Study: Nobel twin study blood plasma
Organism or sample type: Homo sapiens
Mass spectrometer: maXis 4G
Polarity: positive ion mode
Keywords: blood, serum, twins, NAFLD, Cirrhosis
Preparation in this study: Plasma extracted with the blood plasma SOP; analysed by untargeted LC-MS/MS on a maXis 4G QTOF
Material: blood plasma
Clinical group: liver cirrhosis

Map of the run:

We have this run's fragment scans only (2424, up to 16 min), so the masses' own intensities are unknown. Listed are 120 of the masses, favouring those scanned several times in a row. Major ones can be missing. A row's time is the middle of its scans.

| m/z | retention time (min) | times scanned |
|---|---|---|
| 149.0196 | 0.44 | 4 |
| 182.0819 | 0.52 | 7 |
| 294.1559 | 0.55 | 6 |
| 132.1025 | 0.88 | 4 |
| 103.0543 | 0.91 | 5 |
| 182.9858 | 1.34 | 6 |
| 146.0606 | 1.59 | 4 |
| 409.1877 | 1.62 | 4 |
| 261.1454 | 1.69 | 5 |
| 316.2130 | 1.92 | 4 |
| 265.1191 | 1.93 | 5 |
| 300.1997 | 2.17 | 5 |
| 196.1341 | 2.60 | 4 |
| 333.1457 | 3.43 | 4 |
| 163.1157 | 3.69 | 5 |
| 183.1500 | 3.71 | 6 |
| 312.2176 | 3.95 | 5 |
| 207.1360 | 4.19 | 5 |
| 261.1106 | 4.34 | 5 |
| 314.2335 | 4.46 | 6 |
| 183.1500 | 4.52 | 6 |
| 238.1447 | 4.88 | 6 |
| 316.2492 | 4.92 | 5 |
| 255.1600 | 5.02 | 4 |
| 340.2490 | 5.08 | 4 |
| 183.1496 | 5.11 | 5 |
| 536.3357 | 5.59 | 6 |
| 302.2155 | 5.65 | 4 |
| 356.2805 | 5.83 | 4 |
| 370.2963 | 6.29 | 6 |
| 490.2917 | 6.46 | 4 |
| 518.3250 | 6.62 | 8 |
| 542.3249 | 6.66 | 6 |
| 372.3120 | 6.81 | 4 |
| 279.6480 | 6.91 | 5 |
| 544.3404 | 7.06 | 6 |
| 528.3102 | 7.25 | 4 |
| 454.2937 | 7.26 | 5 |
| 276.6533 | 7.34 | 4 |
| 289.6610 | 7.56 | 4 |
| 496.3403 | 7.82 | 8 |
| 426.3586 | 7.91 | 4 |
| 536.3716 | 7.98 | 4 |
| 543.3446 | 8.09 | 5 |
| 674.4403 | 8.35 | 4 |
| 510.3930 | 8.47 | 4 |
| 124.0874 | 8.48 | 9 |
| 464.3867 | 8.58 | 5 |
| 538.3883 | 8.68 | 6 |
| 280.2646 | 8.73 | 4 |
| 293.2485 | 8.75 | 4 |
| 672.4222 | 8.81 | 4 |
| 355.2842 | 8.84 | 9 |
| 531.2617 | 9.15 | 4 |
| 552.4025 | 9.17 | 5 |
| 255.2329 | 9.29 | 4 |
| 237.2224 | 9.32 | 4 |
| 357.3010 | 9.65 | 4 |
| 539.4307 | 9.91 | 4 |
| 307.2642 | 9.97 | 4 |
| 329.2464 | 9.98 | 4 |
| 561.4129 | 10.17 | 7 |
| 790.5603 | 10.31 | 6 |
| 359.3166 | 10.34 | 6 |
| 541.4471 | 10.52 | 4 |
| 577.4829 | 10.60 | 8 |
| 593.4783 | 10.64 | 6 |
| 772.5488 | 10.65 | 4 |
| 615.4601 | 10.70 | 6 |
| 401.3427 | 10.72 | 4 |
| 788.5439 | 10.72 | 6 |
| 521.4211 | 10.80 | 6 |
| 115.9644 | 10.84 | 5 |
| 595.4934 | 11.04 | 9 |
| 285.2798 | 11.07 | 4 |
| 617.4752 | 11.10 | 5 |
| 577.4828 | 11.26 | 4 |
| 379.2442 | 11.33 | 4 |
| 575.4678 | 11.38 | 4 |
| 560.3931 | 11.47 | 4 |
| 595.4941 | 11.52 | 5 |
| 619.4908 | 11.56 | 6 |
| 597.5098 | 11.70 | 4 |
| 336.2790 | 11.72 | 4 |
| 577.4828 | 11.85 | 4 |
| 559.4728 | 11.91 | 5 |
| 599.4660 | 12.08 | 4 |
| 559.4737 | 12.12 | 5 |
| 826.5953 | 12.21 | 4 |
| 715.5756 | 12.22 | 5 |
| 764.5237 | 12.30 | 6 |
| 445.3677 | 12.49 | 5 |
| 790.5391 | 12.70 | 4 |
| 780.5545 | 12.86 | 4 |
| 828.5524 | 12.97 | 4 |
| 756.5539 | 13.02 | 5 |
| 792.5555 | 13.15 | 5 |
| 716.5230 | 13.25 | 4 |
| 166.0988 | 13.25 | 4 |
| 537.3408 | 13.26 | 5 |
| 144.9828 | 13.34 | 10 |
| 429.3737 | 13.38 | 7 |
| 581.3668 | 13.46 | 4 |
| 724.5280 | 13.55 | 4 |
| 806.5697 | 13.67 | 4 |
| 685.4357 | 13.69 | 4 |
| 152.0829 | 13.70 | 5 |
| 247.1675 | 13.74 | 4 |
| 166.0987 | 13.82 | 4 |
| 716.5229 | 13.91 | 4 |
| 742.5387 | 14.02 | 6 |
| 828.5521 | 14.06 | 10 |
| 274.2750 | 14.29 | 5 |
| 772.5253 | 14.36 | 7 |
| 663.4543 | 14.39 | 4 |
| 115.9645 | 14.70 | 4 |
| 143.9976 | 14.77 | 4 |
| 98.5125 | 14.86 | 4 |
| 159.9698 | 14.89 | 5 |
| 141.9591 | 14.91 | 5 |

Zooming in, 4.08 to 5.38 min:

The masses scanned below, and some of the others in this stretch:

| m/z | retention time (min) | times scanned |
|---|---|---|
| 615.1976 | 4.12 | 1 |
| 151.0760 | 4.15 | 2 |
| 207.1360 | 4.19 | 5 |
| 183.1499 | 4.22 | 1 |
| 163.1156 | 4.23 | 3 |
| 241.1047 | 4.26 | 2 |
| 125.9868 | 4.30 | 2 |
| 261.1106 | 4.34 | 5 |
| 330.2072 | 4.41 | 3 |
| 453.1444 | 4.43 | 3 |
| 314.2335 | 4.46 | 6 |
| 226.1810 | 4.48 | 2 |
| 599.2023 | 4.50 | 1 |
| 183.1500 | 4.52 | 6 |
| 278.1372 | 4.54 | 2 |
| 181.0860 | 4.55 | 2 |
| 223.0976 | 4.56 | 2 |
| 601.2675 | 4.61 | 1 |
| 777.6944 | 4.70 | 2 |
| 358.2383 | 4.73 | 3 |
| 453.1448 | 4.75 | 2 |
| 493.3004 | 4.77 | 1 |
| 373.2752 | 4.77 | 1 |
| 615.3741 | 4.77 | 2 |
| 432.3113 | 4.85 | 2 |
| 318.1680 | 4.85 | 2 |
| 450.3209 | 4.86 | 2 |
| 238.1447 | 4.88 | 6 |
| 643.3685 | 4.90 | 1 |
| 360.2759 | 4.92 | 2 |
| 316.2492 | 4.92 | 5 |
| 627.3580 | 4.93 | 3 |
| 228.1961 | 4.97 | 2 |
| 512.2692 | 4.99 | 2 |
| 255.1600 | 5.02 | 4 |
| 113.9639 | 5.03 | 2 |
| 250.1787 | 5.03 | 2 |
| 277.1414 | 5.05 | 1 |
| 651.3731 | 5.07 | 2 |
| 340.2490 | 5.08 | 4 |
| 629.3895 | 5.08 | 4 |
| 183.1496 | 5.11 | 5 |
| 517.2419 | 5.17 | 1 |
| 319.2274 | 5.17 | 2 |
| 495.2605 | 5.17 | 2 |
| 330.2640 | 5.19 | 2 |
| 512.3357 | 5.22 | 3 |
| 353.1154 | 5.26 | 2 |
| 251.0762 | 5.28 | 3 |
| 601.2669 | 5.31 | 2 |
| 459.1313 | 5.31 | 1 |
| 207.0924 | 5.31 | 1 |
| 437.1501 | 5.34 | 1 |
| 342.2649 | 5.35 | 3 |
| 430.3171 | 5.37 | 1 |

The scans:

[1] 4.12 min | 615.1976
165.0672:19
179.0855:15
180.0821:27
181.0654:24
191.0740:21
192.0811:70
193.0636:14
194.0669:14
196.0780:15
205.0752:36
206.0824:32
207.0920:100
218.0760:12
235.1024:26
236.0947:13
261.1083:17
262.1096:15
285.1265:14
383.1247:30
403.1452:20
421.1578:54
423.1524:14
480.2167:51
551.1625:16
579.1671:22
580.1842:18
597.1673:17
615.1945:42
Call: Ion formula probably C28H32ClN6O8+.
Candidates for C28H31ClN6O8 [M+H]+, with the chance of each:
0.06 O=C(O)C1OC(n2nnc(-c3ccccc3-c3ccc(Cn4c(CCCCO)nc(Cl)c4CO)cc3)n2)C(O)C(O)C1O (in silico)
0.06 O=C(O)C1OC(n2nnnc2-c2ccccc2-c2ccc(Cn3c(CCCCO)nc(Cl)c3CO)cc2)C(O)C(O)C1O (in silico)
0.88 none of these
Peak assignments:
615.1945 precursor
580.1842 C28H29ClN6O6+•
285.1265 C15H22ClO3+
207.0920 C14H11N2+
206.0824 C11H12NO3+
205.0752 C8H14ClN2O2+
193.0636 C8H14ClO3+
192.0811 C14H10N+
191.0740 C14H9N+•
181.0654 C13H9O+
180.0821 C13H10N+
179.0855 C14H11+

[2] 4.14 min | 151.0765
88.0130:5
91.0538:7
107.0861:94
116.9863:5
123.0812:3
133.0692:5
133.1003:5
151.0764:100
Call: C9H11O2+; most likely C9H10O2 as [M+H]+. No structure assigned. Likely class: Benzene and substituted derivatives.
Candidates for C9H10O2 [M+H]+, with the chance of each:
0.11 3,4-Dimethylbenzoic acid, Cc1ccc(C(=O)O)cc1C
0.09 Hydrocinnamic acid, O=C(O)CCc1ccccc1
0.08 3,5-dimethylbenzoic acid, Cc1cc(C)cc(C(=O)O)c1
0.07 2,3-dimethylbenzoic acid, Cc1cccc(C(=O)O)c1C
0.05 2,4-dimethylbenzoic acid, Cc1ccc(C(=O)O)c(C)c1
0.60 none of these
Peak assignments:
151.0764 precursor
107.0861 C8H11+ (loss of CO2)
91.0538 C7H7+ (loss of C2H4O2)

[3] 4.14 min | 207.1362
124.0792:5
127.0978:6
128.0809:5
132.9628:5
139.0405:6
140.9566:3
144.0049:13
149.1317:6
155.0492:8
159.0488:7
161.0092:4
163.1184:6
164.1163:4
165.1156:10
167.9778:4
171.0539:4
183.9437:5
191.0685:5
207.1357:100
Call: Ion formula probably C11H20NaO2+. This ion alone may not settle the call.

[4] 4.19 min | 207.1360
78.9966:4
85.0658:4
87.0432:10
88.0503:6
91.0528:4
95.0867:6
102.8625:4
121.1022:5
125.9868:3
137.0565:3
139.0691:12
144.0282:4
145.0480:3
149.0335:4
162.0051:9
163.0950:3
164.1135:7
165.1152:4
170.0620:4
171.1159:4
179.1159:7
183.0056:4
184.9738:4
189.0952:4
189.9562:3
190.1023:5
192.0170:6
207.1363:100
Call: Ion formula probably C11H20NaO2+. This ion alone may not settle the call.

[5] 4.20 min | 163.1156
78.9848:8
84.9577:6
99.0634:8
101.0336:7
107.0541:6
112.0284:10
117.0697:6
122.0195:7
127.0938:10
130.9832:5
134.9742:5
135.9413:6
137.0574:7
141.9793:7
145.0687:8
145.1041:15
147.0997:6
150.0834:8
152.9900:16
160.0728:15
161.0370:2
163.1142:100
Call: Ion formula probably C8H19OS+. A better scan would help confirm this.

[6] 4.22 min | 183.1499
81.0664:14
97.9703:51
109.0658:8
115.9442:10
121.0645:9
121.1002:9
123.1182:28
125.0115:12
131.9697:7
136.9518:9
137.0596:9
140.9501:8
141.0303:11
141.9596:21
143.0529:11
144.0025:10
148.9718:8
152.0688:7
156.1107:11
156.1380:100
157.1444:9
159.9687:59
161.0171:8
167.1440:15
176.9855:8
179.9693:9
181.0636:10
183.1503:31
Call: Ion formula probably C10H19N2O+. Much of the strong signal is not assigned to this ion.

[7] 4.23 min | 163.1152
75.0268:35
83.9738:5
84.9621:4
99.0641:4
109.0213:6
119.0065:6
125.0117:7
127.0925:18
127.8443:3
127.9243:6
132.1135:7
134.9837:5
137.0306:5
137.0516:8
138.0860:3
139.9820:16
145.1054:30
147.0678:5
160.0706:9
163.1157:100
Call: C8H19OS+; most likely C8H18OS as [M+H]+. No structure assigned.

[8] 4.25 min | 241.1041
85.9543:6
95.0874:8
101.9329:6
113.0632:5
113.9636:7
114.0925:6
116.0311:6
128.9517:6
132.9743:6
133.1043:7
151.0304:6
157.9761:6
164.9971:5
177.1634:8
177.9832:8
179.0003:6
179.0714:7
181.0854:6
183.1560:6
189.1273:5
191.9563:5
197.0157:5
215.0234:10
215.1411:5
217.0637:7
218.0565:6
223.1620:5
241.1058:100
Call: No formula scored well. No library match.

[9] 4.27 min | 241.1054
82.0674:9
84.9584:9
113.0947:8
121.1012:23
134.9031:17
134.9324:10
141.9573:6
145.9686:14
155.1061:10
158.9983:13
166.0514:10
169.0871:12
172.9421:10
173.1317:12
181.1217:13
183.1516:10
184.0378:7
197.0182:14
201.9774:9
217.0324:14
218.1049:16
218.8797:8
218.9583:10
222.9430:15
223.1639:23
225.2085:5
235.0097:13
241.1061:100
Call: Neutral losses: C3H2O3 to 155.1061. Fragments with one fitting formula: 169.0871 C9H13O3+, 121.1012 C9H13+. No formula scored well. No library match.

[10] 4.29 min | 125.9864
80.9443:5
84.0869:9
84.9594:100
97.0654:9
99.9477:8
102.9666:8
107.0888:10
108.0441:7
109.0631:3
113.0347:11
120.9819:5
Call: Likely calcium adduct ion: CaC3H4NO2+.

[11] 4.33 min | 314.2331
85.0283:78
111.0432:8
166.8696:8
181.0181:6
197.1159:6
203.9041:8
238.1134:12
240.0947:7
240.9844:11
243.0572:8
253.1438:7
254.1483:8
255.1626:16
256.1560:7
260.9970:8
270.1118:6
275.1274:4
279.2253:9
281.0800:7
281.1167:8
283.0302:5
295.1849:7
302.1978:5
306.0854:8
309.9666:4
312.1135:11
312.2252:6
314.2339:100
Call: Ion formula probably C17H32NO4+.

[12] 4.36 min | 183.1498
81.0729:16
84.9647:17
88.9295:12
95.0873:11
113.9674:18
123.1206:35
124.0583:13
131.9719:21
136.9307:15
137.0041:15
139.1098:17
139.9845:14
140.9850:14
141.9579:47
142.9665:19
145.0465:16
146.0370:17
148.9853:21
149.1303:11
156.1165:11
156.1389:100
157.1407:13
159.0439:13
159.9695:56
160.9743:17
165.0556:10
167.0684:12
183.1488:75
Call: Ion formula probably C10H19N2O+. Much of the strong signal is not assigned to this ion.

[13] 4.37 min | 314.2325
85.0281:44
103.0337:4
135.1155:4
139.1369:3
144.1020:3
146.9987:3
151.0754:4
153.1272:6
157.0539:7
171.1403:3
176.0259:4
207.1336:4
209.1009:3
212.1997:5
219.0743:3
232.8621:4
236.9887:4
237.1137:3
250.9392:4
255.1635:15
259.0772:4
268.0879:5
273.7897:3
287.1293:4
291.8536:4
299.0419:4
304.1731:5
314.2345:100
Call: The ion is C17H32NO4+. Likely class: Fatty Acyls.
Peak assignments:
314.2345 precursor
153.1272 C10H17O+
151.0754 C9H11O2+
144.1020 C7H14NO2+
85.0281 C4H5O2+

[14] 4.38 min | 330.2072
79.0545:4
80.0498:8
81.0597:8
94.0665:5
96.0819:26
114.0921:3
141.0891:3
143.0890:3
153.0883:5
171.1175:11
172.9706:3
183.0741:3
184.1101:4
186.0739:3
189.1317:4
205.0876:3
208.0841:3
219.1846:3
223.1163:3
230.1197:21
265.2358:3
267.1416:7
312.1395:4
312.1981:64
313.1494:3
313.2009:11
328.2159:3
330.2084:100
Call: C20H28NO3+; most likely C20H27NO3 as [M+H]+. No structure assigned. A better scan would help confirm this.
Candidates for C20H27NO3 [M+H]+, with the chance of each:
0.32 N-desethyloxybutynin, CCNCC#CCOC(=O)C(O)(c1ccccc1)C1CCCCC1
0.06 Hetisine, C=C1CC23CC4C5C6(C)CC(O)CC57C(C2C(O)C1C(O)C37)N4C6
0.62 none of these
Peak assignments:
330.2084 precursor
312.1981 C20H26NO2+ (loss of H2O)
205.0876 C12H13O3+
171.1175 C13H15+
96.0819 C6H10N+
80.0498 C5H6N+
79.0545 C6H7+

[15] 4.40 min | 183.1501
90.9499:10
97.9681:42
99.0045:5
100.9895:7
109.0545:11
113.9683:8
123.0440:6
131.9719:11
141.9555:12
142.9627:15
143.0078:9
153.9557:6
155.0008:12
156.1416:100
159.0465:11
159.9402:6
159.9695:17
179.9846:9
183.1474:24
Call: The ion is C10H19N2O+. A better scan would help confirm this. Much of the strong signal is not assigned to this ion.

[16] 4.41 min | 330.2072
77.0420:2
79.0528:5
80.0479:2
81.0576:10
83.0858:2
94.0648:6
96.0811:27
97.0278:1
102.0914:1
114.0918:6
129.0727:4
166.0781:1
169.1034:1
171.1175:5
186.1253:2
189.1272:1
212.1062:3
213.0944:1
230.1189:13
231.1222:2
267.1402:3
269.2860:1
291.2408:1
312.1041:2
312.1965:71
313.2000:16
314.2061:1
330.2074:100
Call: C20H28NO3+; most likely C20H27NO3 as [M+H]+. No structure assigned.
Candidates for C20H27NO3 [M+H]+, with the chance of each:
0.31 N-desethyloxybutynin, CCNCC#CCOC(=O)C(O)(c1ccccc1)C1CCCCC1
0.22 CN(C)CC#CCOC(=O)C(O)(c1ccccc1)C1CCCCC1
0.47 none of these
Peak assignments:
330.2074 precursor
312.1965 C20H26NO2+ (loss of H2O)
230.1189 C14H16NO2+
171.1175 C13H15+
114.0918 C6H12NO+
96.0811 C6H10N+
94.0648 C6H8N+

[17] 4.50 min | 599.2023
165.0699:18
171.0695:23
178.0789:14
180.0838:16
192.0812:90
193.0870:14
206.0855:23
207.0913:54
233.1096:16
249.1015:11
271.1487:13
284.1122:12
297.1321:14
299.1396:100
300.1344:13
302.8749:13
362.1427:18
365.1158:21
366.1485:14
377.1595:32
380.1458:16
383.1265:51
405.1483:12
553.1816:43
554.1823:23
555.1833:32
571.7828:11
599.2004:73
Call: Ion formula probably C28H32ClN6O7+.
Peak assignments:
599.2004 precursor
554.1823 C27H29ClN5O6+ (loss of CH3NO)
380.1458 C17H22N3O7+
271.1487 C21H19+
233.1096 C15H18Cl+
207.0913 C14H11N2+
192.0812 C14H10N+
178.0789 C14H10+•
171.0695 C8H12ClN2+
165.0699 C13H9+

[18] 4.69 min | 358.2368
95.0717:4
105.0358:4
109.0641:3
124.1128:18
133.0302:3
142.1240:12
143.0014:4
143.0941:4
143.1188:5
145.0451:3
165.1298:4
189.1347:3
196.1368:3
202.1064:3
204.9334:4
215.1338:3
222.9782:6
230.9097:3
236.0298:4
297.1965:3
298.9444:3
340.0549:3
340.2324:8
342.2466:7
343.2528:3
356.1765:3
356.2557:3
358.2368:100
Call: Ion formula probably C22H32NO3+. A better scan would help confirm this.

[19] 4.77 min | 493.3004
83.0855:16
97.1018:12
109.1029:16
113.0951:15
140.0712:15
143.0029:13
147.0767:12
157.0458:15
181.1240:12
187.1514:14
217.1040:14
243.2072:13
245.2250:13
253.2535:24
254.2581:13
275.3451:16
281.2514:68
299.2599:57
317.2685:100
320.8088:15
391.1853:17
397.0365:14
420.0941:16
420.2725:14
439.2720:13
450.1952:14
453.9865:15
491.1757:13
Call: Neutral losses: C6H8O6 to 317.2685. Fragments with one fitting formula: 147.0767 C5H11N2O3+, 140.0712 C7H10NO2+, 97.1018 C7H13+, 83.0855 C6H11+. No formula scored well. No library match.

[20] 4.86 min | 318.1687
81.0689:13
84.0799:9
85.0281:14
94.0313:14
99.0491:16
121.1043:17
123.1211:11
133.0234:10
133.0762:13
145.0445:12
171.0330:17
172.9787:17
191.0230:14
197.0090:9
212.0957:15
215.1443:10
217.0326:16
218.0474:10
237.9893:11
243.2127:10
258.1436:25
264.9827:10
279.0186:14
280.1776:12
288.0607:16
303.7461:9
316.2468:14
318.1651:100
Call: Fragments with one fitting formula: 133.0762 C8H9N2+, 85.0281 C4H5O2+. No formula scored well. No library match.

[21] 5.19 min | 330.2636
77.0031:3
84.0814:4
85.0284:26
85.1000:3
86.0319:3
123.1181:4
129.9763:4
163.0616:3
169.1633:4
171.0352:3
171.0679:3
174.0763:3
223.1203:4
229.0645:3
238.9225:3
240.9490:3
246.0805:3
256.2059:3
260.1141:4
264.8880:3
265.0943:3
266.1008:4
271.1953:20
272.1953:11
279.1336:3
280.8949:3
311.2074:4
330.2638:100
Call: A weak lead: CAR 11:0, C18H35NO4, [M+H]+.

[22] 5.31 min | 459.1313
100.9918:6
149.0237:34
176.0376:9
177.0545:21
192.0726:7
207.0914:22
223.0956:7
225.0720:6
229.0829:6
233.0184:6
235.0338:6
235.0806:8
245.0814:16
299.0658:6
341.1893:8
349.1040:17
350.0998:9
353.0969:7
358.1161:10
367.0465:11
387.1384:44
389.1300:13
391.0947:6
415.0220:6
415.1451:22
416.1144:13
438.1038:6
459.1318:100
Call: Ion formula probably C22H21ClN6NaO2+.

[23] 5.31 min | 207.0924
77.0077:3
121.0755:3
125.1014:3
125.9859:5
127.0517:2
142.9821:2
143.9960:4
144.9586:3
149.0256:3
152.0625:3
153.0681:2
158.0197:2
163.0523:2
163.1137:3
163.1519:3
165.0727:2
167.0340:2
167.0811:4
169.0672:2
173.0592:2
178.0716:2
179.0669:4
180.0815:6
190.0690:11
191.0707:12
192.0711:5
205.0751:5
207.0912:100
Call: Ion formula probably C14H11N2+. The call may need more than this one scan.

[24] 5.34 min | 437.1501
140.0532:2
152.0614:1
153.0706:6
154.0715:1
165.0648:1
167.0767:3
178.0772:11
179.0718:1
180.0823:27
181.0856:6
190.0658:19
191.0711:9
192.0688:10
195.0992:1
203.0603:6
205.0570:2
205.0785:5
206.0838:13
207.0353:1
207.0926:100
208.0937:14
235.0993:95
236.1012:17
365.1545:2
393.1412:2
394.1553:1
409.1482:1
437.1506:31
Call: [M+H]+, C22H21ClN6O2, CCCCc1nc(Cl)c(C(=O)O)n1Cc1ccc(-c2ccccc2-c2nn[nH]n2)cc1, Losartan carboxylic acid [level 2] Stereochemistry is not determined. (Benzenoids / Benzene and substituted derivatives).
Peak assignments:
437.1506 precursor
365.1545 C21H22ClN4+ (loss of CN2O2)
207.0926 C14H11N2+
206.0838 C14H10N2+•
205.0785 C13H14Cl+
190.0658 C14H8N+
180.0823 C13H10N+
178.0772 C14H10+•
153.0706 C12H9+

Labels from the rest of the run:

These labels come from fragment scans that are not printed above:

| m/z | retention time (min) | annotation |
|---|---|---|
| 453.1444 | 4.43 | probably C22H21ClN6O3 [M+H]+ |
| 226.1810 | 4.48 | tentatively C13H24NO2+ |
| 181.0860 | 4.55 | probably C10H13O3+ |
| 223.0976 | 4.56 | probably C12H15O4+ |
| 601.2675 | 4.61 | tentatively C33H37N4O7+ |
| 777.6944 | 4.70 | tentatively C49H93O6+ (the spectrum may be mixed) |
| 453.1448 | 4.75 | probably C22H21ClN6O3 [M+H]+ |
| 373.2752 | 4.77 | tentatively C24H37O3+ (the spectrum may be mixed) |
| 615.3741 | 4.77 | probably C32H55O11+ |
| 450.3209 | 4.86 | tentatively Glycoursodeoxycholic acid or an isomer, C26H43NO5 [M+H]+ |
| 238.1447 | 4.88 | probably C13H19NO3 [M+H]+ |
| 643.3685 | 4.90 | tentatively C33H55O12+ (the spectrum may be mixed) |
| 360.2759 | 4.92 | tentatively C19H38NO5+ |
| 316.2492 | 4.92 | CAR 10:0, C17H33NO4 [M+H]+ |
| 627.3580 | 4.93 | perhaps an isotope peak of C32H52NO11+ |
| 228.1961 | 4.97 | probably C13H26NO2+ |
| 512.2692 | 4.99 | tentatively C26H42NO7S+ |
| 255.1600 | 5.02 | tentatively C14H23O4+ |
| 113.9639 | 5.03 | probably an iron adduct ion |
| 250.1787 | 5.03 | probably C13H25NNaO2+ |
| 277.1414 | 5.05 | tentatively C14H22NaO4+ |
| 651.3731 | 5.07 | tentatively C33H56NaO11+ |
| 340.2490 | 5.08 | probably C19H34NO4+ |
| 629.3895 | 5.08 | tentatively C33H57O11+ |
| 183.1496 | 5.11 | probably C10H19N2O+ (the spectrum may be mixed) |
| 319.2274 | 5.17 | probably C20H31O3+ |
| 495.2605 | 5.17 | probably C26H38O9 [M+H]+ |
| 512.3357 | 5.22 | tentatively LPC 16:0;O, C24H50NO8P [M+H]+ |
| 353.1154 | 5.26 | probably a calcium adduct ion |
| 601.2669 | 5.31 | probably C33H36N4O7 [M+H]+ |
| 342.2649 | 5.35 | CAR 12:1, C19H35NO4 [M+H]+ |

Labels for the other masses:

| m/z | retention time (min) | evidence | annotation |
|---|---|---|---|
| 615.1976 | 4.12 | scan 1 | tentatively C28H32ClN6O8+ |
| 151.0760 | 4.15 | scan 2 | probably C9H10O2 [M+H]+ |
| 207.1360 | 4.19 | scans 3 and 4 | tentatively C11H20NaO2+ |
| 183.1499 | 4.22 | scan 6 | tentatively C10H19N2O+ (the spectrum may be mixed) |
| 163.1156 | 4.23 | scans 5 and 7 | probably C8H18OS [M+H]+ |
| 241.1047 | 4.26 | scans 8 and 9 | unknown |
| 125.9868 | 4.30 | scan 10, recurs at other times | probably a calcium adduct ion (perhaps background, or a peak's tail) |
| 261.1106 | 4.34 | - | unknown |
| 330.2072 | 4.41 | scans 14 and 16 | probably C20H27NO3 [M+H]+ |
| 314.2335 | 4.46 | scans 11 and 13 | tentatively C17H32NO4+ |
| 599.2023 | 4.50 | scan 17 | tentatively C28H32ClN6O7+ |
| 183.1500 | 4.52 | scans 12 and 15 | tentatively C10H19N2O+ (the spectrum may be mixed) |
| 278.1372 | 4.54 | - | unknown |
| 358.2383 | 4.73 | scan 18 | tentatively C22H32NO3+ |
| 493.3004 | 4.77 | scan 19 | unknown |
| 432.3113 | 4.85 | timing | probably [M+H-H2O]+ of the molecule that gives 450.3209 (tentatively Glycoursodeoxycholic acid or an isomer) |
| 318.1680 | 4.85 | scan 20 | unknown |
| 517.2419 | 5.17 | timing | probably [M+Na]+ of the molecule that gives 495.2605 (C26H38O9) |
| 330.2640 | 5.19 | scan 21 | tentatively CAR 11:0, C18H35NO4 [M+H]+ |
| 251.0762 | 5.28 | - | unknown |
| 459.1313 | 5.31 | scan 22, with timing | probably [M+Na]+ of the molecule that gives 437.1501 (putatively Losartan carboxylic acid) |
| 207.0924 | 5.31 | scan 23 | tentatively C14H11N2+ |
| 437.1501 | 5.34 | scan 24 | putatively Losartan carboxylic acid, C22H21ClN6O2 [M+H]+ |
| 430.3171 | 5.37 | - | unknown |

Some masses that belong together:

- At 4.86 min, 2 masses probably come from one molecule, tentatively Glycoursodeoxycholic acid or an isomer (C26H43NO5): 450.3209 [M+H]+ and 432.3113 [M+H-H2O]+.
- At 5.17 min, 2 masses probably come from one molecule, C26H38O9: 495.2605 [M+H]+ and 517.2419 [M+Na]+.
- At 5.34 min, 2 masses probably come from one molecule, putatively Losartan carboxylic acid (C22H21ClN6O2): 437.1501 [M+H]+ and 459.1313 [M+Na]+.